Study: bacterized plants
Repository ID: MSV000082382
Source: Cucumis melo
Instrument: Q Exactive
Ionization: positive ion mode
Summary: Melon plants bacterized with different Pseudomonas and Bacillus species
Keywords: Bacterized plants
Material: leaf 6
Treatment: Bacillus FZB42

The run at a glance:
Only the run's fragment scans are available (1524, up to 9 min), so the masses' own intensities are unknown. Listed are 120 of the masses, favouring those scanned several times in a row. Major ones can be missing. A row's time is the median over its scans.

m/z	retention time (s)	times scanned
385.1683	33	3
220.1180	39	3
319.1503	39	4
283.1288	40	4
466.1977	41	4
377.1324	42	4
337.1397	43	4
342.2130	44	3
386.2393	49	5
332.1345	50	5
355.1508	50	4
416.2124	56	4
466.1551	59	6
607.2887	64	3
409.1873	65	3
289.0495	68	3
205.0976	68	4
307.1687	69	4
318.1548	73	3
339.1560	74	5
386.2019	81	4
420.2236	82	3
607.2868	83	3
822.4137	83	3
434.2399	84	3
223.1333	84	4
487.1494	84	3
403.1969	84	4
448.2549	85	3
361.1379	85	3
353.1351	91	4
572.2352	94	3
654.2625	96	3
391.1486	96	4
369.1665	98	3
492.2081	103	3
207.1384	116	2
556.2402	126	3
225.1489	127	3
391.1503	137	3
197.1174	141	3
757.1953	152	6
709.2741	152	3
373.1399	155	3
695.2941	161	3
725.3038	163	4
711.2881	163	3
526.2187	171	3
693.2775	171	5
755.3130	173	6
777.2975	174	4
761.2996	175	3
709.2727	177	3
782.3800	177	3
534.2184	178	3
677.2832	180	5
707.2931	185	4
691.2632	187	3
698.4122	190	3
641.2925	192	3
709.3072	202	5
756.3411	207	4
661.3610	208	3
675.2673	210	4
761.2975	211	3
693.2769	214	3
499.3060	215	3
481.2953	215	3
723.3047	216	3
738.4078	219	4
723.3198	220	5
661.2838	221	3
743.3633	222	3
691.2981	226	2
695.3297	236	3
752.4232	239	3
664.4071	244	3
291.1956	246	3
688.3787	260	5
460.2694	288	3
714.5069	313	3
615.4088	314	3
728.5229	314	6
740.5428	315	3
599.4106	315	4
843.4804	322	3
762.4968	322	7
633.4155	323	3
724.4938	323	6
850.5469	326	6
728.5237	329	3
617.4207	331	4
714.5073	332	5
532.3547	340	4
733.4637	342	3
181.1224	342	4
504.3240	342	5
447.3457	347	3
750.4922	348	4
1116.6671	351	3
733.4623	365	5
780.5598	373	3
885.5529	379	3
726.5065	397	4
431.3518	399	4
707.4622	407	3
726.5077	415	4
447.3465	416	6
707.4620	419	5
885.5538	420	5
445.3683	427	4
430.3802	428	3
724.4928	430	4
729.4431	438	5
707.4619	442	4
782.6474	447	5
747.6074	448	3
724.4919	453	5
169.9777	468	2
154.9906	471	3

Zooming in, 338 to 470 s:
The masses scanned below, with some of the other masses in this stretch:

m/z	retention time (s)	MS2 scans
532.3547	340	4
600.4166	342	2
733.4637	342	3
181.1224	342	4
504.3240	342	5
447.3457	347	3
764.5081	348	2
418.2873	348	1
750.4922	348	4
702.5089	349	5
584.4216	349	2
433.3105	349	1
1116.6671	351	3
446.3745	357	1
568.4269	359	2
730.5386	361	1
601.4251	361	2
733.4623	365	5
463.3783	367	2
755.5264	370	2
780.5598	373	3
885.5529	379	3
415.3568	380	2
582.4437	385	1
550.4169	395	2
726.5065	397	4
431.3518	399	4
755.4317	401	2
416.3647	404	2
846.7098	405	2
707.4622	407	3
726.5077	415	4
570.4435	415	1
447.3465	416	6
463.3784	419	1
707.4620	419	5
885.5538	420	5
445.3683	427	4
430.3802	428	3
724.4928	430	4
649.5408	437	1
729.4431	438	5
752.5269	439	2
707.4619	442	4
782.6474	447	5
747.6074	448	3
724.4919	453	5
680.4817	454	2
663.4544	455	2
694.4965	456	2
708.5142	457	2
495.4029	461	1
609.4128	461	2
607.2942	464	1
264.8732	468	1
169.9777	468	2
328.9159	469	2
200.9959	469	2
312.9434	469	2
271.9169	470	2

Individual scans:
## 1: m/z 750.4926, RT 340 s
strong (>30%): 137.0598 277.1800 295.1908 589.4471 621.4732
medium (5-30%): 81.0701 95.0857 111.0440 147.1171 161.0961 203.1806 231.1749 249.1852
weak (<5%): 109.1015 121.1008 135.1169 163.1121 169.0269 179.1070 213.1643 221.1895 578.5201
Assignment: Candidate ion formulas, none certain: C38H73NO11P+, score 0.38. Small ions: 147.1171 C11H15+, 111.0440 C6H7O2+, 95.0857 C7H11+, 81.0701 C6H9+.

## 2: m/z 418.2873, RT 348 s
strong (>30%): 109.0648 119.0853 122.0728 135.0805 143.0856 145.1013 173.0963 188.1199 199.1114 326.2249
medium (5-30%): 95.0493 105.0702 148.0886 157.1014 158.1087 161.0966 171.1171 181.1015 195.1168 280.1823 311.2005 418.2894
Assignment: Candidate ion formulas, none certain: C26H41ClNO+, score 0.20. Small ions: 145.1013 C11H13+, 143.0856 C11H11+, 135.0805 C9H11O+, 119.0853 C9H11+, 109.0648 C7H9O+.

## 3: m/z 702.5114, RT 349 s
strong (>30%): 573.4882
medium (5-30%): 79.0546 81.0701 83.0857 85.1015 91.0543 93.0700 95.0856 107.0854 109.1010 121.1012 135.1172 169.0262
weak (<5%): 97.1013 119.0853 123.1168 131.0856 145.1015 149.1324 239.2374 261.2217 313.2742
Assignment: Tentatively CCC=CCC=CCC=CCCCCCCCC(=O)OC(COC(=O)CCCCCCCCCCCCCCC)COP(=O)(O)OC or a related isomer (C38H69O8P, [M+NH4]+). Confidence 0.62.

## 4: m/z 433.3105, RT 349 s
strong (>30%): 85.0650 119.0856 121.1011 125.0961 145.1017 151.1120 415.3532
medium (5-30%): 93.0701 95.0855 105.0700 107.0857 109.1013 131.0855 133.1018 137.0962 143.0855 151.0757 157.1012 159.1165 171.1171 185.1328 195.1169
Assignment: Composition C30H41O2+; not identified further. Confidence 0.93.

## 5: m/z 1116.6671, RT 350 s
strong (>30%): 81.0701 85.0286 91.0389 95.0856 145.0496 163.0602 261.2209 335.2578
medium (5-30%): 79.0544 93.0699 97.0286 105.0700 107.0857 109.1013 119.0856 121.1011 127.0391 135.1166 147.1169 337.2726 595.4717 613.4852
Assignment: Small ions: 127.0391 C6H7O3+, 95.0856 C7H11+, 91.0389 C3H7O3+, 85.0286 C4H5O2+, 81.0701 C6H9+.

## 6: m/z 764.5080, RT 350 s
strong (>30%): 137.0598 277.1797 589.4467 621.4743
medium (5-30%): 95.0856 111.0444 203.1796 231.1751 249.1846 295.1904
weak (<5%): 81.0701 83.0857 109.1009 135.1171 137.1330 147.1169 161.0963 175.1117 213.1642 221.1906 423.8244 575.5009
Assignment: Small ions: 111.0444 C6H7O2+, 95.0856 C7H11+.

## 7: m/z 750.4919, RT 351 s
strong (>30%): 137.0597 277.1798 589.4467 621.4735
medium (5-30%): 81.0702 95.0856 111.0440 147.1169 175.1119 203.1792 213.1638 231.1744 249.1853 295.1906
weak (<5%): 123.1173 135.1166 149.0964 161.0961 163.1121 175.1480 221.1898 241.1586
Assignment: Candidate ion formulas, none certain: C38H73NO11P+, score 0.39. Small ions: 147.1169 C11H15+, 111.0440 C6H7O2+, 95.0856 C7H11+, 81.0702 C6H9+.

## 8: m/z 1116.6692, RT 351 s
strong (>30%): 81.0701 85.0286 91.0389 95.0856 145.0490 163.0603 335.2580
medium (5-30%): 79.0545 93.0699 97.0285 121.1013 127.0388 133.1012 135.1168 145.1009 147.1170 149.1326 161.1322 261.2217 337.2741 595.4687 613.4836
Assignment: Small ions: 97.0285 C5H5O2+, 95.0856 C7H11+, 91.0389 C3H7O3+, 85.0286 C4H5O2+, 81.0701 C6H9+.

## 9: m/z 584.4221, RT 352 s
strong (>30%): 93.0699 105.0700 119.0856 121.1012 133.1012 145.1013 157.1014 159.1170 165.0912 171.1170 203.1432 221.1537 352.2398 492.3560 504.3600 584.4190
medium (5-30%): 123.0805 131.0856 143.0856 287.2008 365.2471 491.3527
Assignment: Candidate ion formulas, none certain: C38H54N3O2+, score 0.22. Small ions: 157.1014 C12H13+, 145.1013 C11H13+, 121.1012 C9H13+, 119.0856 C9H11+, 105.0700 C8H9+.

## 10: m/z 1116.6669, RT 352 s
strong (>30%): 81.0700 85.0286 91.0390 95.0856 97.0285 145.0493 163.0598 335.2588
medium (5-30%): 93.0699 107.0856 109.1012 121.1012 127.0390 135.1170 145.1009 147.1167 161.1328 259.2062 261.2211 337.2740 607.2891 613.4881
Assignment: Small ions: 97.0285 C5H5O2+, 95.0856 C7H11+, 91.0390 C3H7O3+, 85.0286 C4H5O2+, 81.0700 C6H9+.

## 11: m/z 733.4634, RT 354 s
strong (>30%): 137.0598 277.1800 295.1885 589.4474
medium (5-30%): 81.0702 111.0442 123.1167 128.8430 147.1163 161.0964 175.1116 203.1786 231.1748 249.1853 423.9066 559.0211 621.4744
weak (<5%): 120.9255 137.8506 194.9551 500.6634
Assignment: Small ions: 147.1163 C11H15+, 123.1167 C9H15+, 111.0442 C6H7O2+, 81.0702 C6H9+.

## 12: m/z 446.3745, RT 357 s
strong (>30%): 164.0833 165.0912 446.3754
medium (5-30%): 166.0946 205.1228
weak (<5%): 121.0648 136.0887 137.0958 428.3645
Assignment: C27H48N3O2+ fits the precursor's mass; [M+H]+ of C27H47N3O2. Structure not assigned.

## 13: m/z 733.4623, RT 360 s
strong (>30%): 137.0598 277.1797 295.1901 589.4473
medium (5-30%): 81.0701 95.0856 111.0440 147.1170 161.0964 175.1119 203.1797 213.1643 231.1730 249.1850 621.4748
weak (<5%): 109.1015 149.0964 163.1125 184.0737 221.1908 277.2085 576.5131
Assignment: Small ions: 147.1170 C11H15+, 111.0440 C6H7O2+, 95.0856 C7H11+, 81.0701 C6H9+.

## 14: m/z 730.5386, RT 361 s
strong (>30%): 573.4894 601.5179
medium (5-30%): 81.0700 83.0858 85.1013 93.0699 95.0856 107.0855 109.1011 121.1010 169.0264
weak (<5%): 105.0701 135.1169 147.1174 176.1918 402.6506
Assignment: Best ion formula, uncertain: C40H77NO8P+. Confidence 0.55.

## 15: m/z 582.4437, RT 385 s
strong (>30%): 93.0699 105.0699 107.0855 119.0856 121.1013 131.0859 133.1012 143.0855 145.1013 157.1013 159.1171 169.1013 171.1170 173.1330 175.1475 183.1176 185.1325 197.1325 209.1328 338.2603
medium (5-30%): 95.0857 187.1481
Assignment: Candidate ion formulas, none certain: C37H61NO2P+, score 0.14. Small ions: 171.1170 C13H15+, 157.1013 C12H13+, 145.1013 C11H13+, 133.1012 C10H13+, 119.0856 C9H11+.

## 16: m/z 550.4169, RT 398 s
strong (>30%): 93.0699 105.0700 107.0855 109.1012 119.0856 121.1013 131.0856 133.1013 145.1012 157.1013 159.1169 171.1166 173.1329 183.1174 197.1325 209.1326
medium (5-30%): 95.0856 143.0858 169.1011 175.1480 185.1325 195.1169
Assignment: Small ions: 157.1013 C12H13+, 145.1012 C11H13+, 133.1013 C10H13+, 121.1013 C9H13+, 119.0856 C9H11+.

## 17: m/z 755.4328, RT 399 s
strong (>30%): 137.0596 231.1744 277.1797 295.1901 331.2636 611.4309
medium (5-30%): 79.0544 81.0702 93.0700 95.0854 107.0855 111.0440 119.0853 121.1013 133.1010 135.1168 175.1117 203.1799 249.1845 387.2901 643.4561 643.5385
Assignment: Candidate ion formulas, none certain: C41H64NaO11+, score 0.14. Small ions: 133.1010 C10H13+, 111.0440 C6H7O2+, 95.0854 C7H11+, 81.0702 C6H9+, 79.0544 C6H7+.

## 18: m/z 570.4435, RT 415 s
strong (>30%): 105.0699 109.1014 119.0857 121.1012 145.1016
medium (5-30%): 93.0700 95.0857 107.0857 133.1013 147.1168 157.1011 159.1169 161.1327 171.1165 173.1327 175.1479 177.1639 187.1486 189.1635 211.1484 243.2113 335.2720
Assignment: Candidate ion formulas, none certain: C36H61NO2P+, score 0.10. Small ions: 145.1016 C11H13+, 121.1012 C9H13+, 119.0857 C9H11+, 109.1014 C8H13+, 105.0699 C8H9+.

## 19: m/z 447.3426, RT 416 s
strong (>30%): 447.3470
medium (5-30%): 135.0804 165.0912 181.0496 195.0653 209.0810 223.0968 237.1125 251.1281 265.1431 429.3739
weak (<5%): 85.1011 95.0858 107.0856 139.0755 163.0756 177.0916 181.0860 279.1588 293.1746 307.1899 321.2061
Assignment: Small ions: 135.0804 C9H11O+, 107.0856 C8H11+, 95.0858 C7H11+, 85.1011 C6H13+.

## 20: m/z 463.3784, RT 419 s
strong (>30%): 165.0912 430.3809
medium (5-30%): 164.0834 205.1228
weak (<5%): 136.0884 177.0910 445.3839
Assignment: C29H51O4+; most likely C29H50O4 as [M+H]+. No structure assigned.

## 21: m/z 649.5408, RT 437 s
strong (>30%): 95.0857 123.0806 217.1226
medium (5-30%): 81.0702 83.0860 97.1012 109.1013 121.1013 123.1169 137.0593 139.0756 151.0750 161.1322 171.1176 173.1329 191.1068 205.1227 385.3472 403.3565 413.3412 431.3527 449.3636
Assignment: Best ion formula, uncertain: C40H73O6+. Confidence 0.82.

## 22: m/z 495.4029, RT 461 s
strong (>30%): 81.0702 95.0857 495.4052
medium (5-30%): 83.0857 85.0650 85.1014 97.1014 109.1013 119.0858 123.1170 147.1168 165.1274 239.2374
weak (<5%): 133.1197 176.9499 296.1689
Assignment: Candidate ion formulas, none certain: C30H55O5+, score 0.37; C28H56NaO5+, score 0.13. Small ions: 147.1168 C11H15+, 123.1170 C9H15+, 95.0857 C7H11+, 85.0650 C5H9O+, 81.0702 C6H9+.

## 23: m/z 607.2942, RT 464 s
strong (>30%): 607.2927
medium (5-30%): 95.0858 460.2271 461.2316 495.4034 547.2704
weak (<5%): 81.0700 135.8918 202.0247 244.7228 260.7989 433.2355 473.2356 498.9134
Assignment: Best ion formula, uncertain: C36H39N4O5+. Confidence 0.58. Class: Tetrapyrroles and derivatives.
Structure candidates for C36H38N4O5 [M+H]+, most likely first: C=CC1=C(C)c2cc3nc(c4c5[nH]c(cc6[nH]c(cc1n2)c(C)c6CC)c(C)c5C(=O)OC(=O)C4)C(CCCOC(C)=O)C3C: 9% | C=Cc1c(C)c2cc3c(C=C)c(C)c(cc4nc(cc5nc(cc1[nH]2)C(C)=C5CCC(=O)O)C(CCC(=O)O)=C4C)n3CCO: 6% | C=CC1=C(C)c2cc3[nH]c(cc4c(CCC(=O)O)c(C)c(cc5nc(cc1n2)C(C)=C5C=C)n4CCO)c(CCC(=O)O)c3C: 4% | something else: 81%

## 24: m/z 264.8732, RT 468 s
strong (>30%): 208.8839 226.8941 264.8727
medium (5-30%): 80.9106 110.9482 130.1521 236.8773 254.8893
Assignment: Likely inorganic or metal-containing ion. Confidence 0.80.

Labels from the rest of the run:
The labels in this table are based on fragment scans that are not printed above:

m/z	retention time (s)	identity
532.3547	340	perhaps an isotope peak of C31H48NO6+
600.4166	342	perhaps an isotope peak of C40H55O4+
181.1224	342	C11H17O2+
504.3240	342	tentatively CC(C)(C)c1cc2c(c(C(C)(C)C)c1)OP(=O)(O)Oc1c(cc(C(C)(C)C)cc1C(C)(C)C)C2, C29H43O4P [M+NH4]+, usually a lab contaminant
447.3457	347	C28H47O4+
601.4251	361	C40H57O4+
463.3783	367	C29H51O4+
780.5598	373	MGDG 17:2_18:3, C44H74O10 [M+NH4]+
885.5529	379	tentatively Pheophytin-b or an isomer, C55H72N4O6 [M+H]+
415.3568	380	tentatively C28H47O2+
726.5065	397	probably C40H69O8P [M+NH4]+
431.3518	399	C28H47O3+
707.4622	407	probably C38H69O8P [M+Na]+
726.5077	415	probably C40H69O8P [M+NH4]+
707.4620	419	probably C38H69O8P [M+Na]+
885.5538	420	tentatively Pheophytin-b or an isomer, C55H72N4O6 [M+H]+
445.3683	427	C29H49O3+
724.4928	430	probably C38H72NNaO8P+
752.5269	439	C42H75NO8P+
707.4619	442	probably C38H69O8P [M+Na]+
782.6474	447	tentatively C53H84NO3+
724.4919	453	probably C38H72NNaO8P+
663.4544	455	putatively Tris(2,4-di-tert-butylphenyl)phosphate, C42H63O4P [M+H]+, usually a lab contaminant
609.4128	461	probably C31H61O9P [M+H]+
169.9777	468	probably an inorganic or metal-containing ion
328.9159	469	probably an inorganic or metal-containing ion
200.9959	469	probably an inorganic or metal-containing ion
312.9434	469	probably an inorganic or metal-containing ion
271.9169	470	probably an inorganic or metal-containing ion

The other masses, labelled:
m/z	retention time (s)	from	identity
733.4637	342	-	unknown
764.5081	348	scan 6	unknown
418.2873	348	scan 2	unknown
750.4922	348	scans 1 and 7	unknown
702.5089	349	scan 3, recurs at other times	tentatively CCC=CCC=CCC=CCCCCCCCC(=O)OC(COC(=O)CCCCCCCCCCCCCCC)COP(=O)(O)OC or an isomer, C38H69O8P [M+NH4]+ (perhaps background, or a peak's tail)
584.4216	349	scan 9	unknown
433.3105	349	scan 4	C30H41O2+
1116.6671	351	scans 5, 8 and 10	unknown
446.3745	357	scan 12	probably C27H47N3O2 [M+H]+
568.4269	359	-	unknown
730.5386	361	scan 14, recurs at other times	tentatively C40H77NO8P+ (perhaps background, or a peak's tail)
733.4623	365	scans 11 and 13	unknown
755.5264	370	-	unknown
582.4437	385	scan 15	unknown
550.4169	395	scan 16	unknown
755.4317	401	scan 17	unknown
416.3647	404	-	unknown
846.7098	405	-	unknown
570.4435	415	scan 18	unknown
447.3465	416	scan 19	unknown
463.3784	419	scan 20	probably C29H50O4 [M+H]+
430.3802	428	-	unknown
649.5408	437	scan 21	tentatively C40H73O6+
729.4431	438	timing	probably [M+2Na-H]+ of the molecule that gives 707.4619 (C38H69O8P)
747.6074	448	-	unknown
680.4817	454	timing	probably [M+NH4]+ of the molecule that gives 663.4544 (putatively Tris(2,4-di-tert-butylphenyl)phosphate), usually a lab contaminant
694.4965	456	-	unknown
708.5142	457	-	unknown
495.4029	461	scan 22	unknown
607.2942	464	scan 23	tentatively C36H39N4O5+
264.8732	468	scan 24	probably an inorganic or metal-containing ion

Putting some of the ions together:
- At 442 s, 2 masses probably come from one molecule, C38H69O8P: 707.4619 [M+Na]+ and 729.4431 [M+2Na-H]+.
- At 455 s, 2 masses probably come from one molecule, putatively Tris(2,4-di-tert-butylphenyl)phosphate (C42H63O4P), usually a lab contaminant: 663.4544 [M+H]+ and 680.4817 [M+NH4]+.